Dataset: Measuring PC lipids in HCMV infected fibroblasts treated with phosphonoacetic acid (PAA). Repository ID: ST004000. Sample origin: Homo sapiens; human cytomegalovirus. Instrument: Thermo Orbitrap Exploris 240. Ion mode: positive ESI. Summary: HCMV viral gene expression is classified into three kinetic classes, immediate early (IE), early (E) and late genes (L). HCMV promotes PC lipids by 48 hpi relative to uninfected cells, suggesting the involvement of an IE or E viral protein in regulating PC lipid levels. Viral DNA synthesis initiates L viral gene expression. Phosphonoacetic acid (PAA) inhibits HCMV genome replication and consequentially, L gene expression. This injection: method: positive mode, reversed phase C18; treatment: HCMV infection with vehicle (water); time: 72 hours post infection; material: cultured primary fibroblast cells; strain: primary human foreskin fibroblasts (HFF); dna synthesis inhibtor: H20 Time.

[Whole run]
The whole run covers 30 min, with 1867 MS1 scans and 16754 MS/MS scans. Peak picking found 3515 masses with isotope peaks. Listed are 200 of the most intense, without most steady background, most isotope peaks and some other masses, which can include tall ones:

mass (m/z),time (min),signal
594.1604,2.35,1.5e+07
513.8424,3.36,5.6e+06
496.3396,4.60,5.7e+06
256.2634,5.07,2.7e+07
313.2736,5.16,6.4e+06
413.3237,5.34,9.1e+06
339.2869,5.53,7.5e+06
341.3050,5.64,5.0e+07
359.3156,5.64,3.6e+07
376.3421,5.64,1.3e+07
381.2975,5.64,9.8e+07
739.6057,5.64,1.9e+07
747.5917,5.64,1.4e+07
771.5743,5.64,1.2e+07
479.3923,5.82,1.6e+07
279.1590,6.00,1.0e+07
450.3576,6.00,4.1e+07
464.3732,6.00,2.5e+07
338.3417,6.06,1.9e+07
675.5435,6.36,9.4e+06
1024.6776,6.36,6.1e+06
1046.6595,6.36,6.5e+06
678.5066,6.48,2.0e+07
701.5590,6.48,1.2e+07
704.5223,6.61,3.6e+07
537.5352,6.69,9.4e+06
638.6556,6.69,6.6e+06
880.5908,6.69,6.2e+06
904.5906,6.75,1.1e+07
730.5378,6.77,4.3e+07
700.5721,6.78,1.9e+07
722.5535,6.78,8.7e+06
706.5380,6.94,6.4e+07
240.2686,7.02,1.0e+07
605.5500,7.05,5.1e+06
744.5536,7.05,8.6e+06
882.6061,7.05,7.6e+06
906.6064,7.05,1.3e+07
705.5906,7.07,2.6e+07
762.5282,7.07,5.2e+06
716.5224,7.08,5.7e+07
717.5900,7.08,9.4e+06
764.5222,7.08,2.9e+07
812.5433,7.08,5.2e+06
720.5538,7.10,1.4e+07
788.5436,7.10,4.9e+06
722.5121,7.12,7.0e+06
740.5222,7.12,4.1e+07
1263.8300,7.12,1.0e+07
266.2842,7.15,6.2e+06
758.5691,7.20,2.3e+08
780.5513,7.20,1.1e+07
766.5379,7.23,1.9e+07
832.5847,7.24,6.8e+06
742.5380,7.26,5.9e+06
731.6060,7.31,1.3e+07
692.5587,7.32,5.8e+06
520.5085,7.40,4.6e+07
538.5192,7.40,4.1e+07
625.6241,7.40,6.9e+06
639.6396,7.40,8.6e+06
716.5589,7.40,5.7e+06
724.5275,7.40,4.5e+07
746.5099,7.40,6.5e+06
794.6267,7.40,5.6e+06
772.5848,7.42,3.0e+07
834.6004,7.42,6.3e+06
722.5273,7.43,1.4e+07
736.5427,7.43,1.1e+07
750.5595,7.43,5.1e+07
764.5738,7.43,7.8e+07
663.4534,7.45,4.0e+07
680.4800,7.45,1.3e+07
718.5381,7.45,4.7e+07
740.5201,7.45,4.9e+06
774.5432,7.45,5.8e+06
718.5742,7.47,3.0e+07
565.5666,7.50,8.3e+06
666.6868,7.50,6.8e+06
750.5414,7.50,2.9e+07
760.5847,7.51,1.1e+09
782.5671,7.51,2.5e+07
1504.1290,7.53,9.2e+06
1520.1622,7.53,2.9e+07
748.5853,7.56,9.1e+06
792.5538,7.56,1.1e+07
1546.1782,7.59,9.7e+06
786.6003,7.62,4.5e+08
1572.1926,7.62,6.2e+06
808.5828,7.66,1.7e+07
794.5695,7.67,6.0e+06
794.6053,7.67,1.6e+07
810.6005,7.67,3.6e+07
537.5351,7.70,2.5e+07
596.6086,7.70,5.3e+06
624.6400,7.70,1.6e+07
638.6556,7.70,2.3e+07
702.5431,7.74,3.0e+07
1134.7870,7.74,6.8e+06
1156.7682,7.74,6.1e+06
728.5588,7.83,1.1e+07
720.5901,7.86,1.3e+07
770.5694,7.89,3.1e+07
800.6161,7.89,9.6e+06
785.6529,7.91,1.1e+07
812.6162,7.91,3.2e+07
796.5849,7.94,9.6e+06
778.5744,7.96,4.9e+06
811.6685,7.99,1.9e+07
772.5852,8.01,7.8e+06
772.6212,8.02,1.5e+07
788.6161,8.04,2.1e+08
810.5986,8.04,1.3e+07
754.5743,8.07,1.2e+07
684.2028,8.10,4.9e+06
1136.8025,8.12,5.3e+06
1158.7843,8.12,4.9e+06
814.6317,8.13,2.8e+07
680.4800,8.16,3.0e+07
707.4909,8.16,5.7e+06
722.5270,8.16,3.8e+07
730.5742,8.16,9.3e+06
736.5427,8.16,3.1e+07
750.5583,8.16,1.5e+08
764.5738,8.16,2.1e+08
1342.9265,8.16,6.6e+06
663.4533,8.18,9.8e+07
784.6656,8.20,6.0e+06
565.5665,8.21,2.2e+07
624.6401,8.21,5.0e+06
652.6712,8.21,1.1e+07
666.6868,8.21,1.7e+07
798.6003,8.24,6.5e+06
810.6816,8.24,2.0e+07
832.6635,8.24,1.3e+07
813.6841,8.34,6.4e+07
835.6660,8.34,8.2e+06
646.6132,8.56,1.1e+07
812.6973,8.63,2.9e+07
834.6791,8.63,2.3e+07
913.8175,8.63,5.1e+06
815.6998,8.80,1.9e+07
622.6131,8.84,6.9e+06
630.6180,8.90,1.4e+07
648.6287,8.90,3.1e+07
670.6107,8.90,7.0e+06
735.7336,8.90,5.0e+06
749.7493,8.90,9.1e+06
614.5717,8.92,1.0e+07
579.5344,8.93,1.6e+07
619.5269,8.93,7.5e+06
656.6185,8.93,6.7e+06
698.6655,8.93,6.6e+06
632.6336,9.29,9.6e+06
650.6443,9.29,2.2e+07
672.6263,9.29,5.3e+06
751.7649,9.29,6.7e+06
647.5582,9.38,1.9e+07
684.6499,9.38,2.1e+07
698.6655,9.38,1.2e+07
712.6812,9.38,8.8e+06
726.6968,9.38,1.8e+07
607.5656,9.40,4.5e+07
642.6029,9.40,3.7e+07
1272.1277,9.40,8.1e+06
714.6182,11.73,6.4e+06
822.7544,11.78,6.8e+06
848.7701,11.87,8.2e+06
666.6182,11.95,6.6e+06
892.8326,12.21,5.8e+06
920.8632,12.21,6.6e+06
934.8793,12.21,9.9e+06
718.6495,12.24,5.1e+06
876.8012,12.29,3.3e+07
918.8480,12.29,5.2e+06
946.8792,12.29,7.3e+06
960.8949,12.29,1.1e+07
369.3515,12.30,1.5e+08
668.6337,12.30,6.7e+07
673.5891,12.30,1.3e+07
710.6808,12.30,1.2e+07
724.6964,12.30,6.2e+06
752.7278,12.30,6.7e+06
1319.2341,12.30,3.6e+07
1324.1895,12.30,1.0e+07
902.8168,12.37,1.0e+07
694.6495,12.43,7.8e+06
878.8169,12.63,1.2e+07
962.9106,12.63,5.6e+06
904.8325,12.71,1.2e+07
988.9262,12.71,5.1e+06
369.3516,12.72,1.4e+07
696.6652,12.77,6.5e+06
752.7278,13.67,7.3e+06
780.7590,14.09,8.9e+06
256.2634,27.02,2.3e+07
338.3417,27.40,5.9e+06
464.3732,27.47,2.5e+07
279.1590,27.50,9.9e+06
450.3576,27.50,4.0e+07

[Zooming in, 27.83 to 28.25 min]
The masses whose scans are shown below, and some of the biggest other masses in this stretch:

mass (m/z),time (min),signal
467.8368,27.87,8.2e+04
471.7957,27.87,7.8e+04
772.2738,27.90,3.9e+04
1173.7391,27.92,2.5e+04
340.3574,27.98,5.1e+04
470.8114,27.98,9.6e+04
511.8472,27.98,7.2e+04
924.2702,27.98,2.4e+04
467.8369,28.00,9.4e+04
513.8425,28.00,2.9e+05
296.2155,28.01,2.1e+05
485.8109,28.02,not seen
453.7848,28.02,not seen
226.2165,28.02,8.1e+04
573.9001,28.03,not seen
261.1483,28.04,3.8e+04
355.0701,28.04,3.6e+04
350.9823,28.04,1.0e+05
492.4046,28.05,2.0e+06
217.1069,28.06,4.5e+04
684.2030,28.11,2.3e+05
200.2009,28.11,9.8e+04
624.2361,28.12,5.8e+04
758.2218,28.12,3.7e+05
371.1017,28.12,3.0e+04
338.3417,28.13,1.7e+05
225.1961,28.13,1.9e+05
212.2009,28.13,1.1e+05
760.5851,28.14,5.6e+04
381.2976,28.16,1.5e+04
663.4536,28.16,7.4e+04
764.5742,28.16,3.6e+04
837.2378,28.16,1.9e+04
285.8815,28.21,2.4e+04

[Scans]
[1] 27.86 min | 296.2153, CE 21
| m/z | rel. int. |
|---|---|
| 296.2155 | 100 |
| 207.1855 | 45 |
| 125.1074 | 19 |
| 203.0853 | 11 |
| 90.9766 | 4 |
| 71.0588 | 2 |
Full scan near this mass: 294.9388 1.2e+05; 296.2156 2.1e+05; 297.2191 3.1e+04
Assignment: Candidate ion formulas, none certain: C16H30N3S+, score 0.53. Under C16H30N3S+: peaks explained: 207.1855 C13H23N2+, 125.1074 C7H13N2+. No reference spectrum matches.

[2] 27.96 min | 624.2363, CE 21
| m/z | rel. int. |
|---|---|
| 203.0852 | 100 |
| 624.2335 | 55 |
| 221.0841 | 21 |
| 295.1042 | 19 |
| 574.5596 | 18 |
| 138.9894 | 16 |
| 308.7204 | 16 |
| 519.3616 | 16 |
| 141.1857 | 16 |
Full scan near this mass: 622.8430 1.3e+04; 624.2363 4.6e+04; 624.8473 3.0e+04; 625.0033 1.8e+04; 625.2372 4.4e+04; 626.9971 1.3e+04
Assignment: No confident formula. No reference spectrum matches.

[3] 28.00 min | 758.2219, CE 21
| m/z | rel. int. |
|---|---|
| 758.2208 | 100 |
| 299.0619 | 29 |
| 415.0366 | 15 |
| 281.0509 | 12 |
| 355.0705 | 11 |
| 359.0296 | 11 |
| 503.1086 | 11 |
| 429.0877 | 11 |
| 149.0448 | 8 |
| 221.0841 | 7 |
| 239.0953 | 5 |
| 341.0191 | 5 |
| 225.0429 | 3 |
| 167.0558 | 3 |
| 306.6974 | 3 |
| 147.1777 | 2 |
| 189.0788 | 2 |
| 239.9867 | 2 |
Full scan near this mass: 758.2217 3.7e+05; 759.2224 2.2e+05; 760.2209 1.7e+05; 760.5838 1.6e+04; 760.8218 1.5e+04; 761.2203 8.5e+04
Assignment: No confident formula. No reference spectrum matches.

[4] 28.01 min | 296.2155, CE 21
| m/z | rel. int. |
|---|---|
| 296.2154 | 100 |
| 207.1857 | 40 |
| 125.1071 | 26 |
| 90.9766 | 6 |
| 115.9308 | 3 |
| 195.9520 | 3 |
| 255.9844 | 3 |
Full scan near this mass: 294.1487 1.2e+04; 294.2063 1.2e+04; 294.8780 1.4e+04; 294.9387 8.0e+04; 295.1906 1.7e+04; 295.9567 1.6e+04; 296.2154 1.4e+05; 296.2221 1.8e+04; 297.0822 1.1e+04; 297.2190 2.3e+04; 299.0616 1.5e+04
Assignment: Candidate ion formulas, none certain: C16H30N3S+, score 0.62. Under C16H30N3S+: fragment formulas: 207.1857 C13H23N2+, 125.1071 C7H13N2+. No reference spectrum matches.

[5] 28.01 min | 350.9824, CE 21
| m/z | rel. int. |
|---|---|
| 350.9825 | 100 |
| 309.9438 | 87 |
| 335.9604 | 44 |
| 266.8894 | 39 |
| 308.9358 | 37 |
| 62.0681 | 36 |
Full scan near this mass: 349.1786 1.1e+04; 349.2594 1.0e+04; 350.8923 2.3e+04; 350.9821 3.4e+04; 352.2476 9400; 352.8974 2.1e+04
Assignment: Reads as inorganic or metal-containing ion.

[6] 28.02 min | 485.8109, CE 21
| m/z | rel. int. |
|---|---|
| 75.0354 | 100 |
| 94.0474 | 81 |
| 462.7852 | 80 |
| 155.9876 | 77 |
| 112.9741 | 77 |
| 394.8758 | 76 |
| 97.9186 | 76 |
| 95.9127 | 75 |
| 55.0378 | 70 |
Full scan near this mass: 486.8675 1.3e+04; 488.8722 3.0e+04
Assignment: Reads as inorganic or metal-containing ion.

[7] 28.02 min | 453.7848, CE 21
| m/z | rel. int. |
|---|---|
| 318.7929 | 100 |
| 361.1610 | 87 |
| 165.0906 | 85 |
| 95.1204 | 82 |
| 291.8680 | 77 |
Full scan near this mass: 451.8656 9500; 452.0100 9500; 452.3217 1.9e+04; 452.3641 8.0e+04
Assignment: Reads as inorganic or metal-containing ion. A better scan would help confirm this.

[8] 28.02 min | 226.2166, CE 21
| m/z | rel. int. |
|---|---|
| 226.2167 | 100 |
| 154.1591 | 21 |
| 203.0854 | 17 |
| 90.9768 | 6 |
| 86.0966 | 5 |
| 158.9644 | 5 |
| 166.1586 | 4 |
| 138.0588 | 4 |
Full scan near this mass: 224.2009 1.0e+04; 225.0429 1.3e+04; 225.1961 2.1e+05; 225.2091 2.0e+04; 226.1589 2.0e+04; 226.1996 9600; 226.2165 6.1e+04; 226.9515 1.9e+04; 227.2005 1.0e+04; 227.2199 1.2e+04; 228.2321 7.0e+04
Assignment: Composition C14H28NO+; not identified further. A better scan would help confirm this.

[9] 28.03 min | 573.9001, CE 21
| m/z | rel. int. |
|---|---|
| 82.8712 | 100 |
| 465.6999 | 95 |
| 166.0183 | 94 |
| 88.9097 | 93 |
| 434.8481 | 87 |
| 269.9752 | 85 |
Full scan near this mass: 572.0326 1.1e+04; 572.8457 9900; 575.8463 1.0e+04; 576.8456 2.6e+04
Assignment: Reads as inorganic or metal-containing ion.

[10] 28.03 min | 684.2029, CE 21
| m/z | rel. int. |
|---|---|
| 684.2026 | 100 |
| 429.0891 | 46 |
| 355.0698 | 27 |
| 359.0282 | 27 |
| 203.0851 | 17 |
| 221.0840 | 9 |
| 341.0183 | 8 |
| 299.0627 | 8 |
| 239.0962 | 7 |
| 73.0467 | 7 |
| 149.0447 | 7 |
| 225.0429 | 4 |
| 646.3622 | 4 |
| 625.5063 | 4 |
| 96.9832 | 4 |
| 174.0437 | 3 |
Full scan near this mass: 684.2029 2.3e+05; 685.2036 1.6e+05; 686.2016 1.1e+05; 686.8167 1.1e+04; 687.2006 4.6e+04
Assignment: Reads as siloxane background ion.

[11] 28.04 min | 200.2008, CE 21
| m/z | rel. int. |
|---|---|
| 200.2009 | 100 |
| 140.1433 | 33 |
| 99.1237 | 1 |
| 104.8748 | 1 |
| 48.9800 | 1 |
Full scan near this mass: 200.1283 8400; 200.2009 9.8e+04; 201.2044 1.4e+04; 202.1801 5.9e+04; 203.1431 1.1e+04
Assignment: Ion C12H26NO+, likely [M+H]+ of C12H25NO; structure open.
Annotated peaks: 140.1433 C9H18N+ (C3H8O lost); 200.2009 C12H26NO+ (precursor)

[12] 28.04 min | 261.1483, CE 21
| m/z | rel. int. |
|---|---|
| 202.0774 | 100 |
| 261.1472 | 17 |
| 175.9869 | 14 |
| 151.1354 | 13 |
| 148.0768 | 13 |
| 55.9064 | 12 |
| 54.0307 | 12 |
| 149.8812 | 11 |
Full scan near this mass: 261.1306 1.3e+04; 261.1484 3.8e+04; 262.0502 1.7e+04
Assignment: Composition C16H21O3+; not identified further. This ion alone may not settle the call. Much of the strong signal is not assigned to this ion.

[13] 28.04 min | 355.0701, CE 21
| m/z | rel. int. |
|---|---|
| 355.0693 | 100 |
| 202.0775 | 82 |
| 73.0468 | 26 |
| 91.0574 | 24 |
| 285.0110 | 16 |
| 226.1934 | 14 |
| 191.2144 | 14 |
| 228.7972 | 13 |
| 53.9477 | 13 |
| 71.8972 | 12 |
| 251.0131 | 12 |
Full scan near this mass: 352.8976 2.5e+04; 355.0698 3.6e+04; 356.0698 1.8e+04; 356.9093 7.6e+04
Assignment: Reads as siloxane background ion.

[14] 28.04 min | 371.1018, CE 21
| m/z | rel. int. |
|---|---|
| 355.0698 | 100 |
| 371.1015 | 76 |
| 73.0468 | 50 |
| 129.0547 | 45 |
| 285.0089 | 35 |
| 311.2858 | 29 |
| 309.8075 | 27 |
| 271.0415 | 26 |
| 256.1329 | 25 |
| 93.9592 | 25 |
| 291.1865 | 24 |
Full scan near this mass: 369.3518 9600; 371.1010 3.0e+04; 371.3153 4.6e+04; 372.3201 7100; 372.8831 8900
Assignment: Reads as siloxane background ion. The spectrum may be mixed.

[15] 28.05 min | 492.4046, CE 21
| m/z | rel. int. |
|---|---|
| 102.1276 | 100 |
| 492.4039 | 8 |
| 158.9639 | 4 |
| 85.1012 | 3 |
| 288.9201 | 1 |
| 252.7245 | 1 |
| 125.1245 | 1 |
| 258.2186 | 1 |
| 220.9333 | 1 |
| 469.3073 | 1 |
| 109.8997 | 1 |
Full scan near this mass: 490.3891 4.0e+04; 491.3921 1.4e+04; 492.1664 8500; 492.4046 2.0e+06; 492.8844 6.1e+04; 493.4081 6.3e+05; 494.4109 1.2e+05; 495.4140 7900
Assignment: [M+H]+ of C30H53NO4; a weak lead is CCCCCCNC(=O)CCC(C)C1CCC2C3C(O)CC4CC(O)CCC4(C)C3CC(O)C12C or something close to it.
Annotated peaks: 102.1276 C6H16N+; 492.4039 C30H54NO4+ (precursor)
Structure candidates for C30H53NO4 [M+H]+, most likely first: CCCCCCNC(=O)CCC(C)C1CCC2C3C(O)CC4CC(O)CCC4(C)C3CC(O)C12C (0.24); CCCCCCNC(=O)CCC(C)C1CCC2C3C(O)C(O)C4CC(O)CCC4(C)C3CCC12C (in silico) (0.04); not listed (0.72)

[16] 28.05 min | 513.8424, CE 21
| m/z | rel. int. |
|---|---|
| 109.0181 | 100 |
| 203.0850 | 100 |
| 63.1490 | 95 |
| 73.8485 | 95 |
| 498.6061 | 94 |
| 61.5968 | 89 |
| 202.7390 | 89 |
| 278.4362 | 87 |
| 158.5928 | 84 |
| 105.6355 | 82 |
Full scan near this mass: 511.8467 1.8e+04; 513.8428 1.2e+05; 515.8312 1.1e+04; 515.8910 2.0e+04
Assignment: Reads as inorganic or metal-containing ion. A better scan would help confirm this.

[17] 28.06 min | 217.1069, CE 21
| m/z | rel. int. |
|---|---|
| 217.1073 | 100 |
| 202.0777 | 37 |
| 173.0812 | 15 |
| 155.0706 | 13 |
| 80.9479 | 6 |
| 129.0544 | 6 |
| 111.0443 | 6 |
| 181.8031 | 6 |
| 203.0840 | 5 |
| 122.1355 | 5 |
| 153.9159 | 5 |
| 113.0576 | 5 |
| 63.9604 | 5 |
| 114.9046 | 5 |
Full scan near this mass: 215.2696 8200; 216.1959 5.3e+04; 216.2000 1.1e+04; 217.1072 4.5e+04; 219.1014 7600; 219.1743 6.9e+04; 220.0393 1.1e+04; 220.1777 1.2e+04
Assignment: Ion formula probably C10H17O5+. A better scan would help confirm this.

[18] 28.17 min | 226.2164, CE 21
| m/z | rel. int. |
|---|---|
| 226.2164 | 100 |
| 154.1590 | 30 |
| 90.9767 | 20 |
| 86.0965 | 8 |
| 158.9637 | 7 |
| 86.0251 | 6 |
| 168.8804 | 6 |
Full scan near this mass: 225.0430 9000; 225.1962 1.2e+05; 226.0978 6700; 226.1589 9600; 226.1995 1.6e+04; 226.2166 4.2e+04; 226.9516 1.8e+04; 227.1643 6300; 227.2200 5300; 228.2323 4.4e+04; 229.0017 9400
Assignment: Ion formula probably C14H28NO+.

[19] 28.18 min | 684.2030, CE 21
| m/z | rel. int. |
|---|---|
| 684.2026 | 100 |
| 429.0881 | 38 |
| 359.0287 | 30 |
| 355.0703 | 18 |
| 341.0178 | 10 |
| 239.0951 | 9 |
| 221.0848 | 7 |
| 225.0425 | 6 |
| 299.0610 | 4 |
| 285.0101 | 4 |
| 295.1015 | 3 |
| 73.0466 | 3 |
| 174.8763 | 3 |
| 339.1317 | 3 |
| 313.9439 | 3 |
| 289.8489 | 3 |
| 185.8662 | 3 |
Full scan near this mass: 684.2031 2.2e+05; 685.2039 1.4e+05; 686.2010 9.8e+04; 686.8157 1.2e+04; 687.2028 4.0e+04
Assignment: Reads as siloxane background ion.

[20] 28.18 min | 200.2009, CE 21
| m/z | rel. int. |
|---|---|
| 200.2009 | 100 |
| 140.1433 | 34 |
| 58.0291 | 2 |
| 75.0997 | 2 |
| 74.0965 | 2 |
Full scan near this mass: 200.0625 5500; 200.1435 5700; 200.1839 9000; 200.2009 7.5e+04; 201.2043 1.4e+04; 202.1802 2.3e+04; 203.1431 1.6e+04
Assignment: Composition C12H26NO+; not identified further.
Annotated peaks: 58.0291 C2H4NO+; 74.0965 C4H12N+; 140.1433 C9H18N+ (C3H8O lost); 200.2009 C12H26NO+ (precursor)

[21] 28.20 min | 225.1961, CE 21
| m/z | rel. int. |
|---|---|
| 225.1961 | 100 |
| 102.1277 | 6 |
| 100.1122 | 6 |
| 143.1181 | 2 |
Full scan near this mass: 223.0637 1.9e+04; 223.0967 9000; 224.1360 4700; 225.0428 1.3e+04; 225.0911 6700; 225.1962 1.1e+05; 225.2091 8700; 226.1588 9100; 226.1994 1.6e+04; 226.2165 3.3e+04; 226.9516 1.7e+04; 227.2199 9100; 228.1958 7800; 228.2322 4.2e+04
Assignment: Best structure, with high confidence: Dicyclohexylurea, O=C(NC1CCCCC1)NC1CCCCC1 (C13H24N2O, [M+H]+). Likely class: Organic carbonic acids and derivatives.
Annotated peaks: 100.1122 C6H14N+; 102.1277 C6H16N+; 143.1181 C7H15N2O+ (C6H10 lost); 225.1961 C13H25N2O+ (precursor)
Structure candidates for C13H24N2O [M+H]+, most likely first: Dicyclohexylurea, O=C(NC1CCCCC1)NC1CCCCC1 (0.92); not listed (0.08)

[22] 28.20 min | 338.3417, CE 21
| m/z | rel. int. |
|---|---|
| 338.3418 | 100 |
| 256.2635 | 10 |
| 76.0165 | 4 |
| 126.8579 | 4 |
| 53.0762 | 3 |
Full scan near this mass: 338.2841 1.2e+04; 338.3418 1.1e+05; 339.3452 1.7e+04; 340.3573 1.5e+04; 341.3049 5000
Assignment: Ion formula probably C22H44NO+.

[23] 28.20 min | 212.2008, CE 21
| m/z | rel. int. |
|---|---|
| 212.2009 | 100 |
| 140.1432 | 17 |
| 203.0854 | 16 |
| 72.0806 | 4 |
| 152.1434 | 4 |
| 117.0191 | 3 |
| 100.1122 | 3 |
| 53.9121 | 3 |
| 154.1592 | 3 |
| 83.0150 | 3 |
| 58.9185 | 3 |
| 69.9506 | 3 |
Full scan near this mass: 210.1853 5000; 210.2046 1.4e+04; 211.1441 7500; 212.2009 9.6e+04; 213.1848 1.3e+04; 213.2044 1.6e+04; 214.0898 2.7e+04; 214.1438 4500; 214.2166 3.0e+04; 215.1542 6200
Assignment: Composition C13H26NO+; not identified further. A better scan would help confirm this.
Annotated peaks: 72.0806 C4H10N+; 100.1122 C6H14N+; 140.1432 C9H18N+ (C4H8O lost); 152.1434 C10H18N+ (C3H8O lost); 154.1592 C10H20N+ (C3H6O lost); 212.2009 C13H26NO+ (precursor)

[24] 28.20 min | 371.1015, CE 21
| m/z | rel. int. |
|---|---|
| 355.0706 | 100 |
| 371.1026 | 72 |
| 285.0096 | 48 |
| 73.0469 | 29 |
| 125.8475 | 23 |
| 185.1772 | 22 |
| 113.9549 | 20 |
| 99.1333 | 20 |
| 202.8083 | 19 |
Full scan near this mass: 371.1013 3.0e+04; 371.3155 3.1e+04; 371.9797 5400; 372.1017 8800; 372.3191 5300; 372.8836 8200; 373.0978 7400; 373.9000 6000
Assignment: Reads as siloxane background ion. A better scan would help confirm this. The spectrum may be mixed.

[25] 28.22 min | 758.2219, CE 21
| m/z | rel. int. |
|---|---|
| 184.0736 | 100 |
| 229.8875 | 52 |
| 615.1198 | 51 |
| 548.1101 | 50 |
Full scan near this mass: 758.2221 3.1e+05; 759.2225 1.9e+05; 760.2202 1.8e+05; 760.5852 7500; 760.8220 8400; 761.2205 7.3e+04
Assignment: Reads as siloxane background ion. A better scan would help confirm this.

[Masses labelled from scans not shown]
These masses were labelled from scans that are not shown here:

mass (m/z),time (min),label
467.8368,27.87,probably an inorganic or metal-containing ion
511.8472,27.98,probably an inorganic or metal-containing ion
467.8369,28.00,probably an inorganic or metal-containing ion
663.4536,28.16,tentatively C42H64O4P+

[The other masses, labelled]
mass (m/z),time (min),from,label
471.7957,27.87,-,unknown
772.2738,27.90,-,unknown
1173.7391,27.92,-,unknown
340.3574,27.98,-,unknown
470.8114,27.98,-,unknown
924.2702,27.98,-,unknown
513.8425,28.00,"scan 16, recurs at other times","probably an inorganic or metal-containing ion (perhaps background, or a peak's tail)"
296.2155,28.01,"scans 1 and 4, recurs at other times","unknown (perhaps background, or a peak's tail)"
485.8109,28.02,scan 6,"probably an inorganic or metal-containing ion (not in the survey scan, so doubtful)"
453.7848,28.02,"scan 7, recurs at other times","probably an inorganic or metal-containing ion (not in the survey scan, so doubtful) (perhaps background, or a peak's tail)"
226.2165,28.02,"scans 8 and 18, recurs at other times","probably C14H28NO+ (perhaps background, or a peak's tail)"
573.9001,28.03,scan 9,"probably an inorganic or metal-containing ion (not in the survey scan, so doubtful)"
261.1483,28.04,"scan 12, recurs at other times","probably C16H21O3+ (the spectrum may be mixed) (perhaps background, or a peak's tail)"
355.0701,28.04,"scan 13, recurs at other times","probably a siloxane background ion (perhaps background, or a peak's tail)"
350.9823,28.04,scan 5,probably an inorganic or metal-containing ion
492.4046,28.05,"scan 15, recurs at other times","tentatively CCCCCCNC(=O)CCC(C)C1CCC2C3C(O)CC4CC(O)CCC4(C)C3CC(O)C12C or an isomer, C30H53NO4 [M+H]+ (perhaps background, or a peak's tail)"
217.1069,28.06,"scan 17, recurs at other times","tentatively C10H17O5+ (perhaps background, or a peak's tail)"
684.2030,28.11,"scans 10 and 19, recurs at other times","probably a siloxane background ion (perhaps background, or a peak's tail)"
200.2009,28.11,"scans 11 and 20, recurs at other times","probably C12H25NO [M+H]+ (perhaps background, or a peak's tail)"
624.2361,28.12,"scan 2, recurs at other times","unknown (perhaps background, or a peak's tail)"
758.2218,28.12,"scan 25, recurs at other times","probably a siloxane background ion (perhaps background, or a peak's tail)"
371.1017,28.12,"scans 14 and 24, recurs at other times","probably a siloxane background ion (perhaps background, or a peak's tail)"
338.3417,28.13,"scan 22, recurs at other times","tentatively C22H44NO+ (perhaps background, or a peak's tail)"
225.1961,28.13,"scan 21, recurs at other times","Dicyclohexylurea, C13H24N2O [M+H]+, usually a lab contaminant (perhaps background, or a peak's tail)"
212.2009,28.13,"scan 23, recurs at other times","probably C13H26NO+ (perhaps background, or a peak's tail)"
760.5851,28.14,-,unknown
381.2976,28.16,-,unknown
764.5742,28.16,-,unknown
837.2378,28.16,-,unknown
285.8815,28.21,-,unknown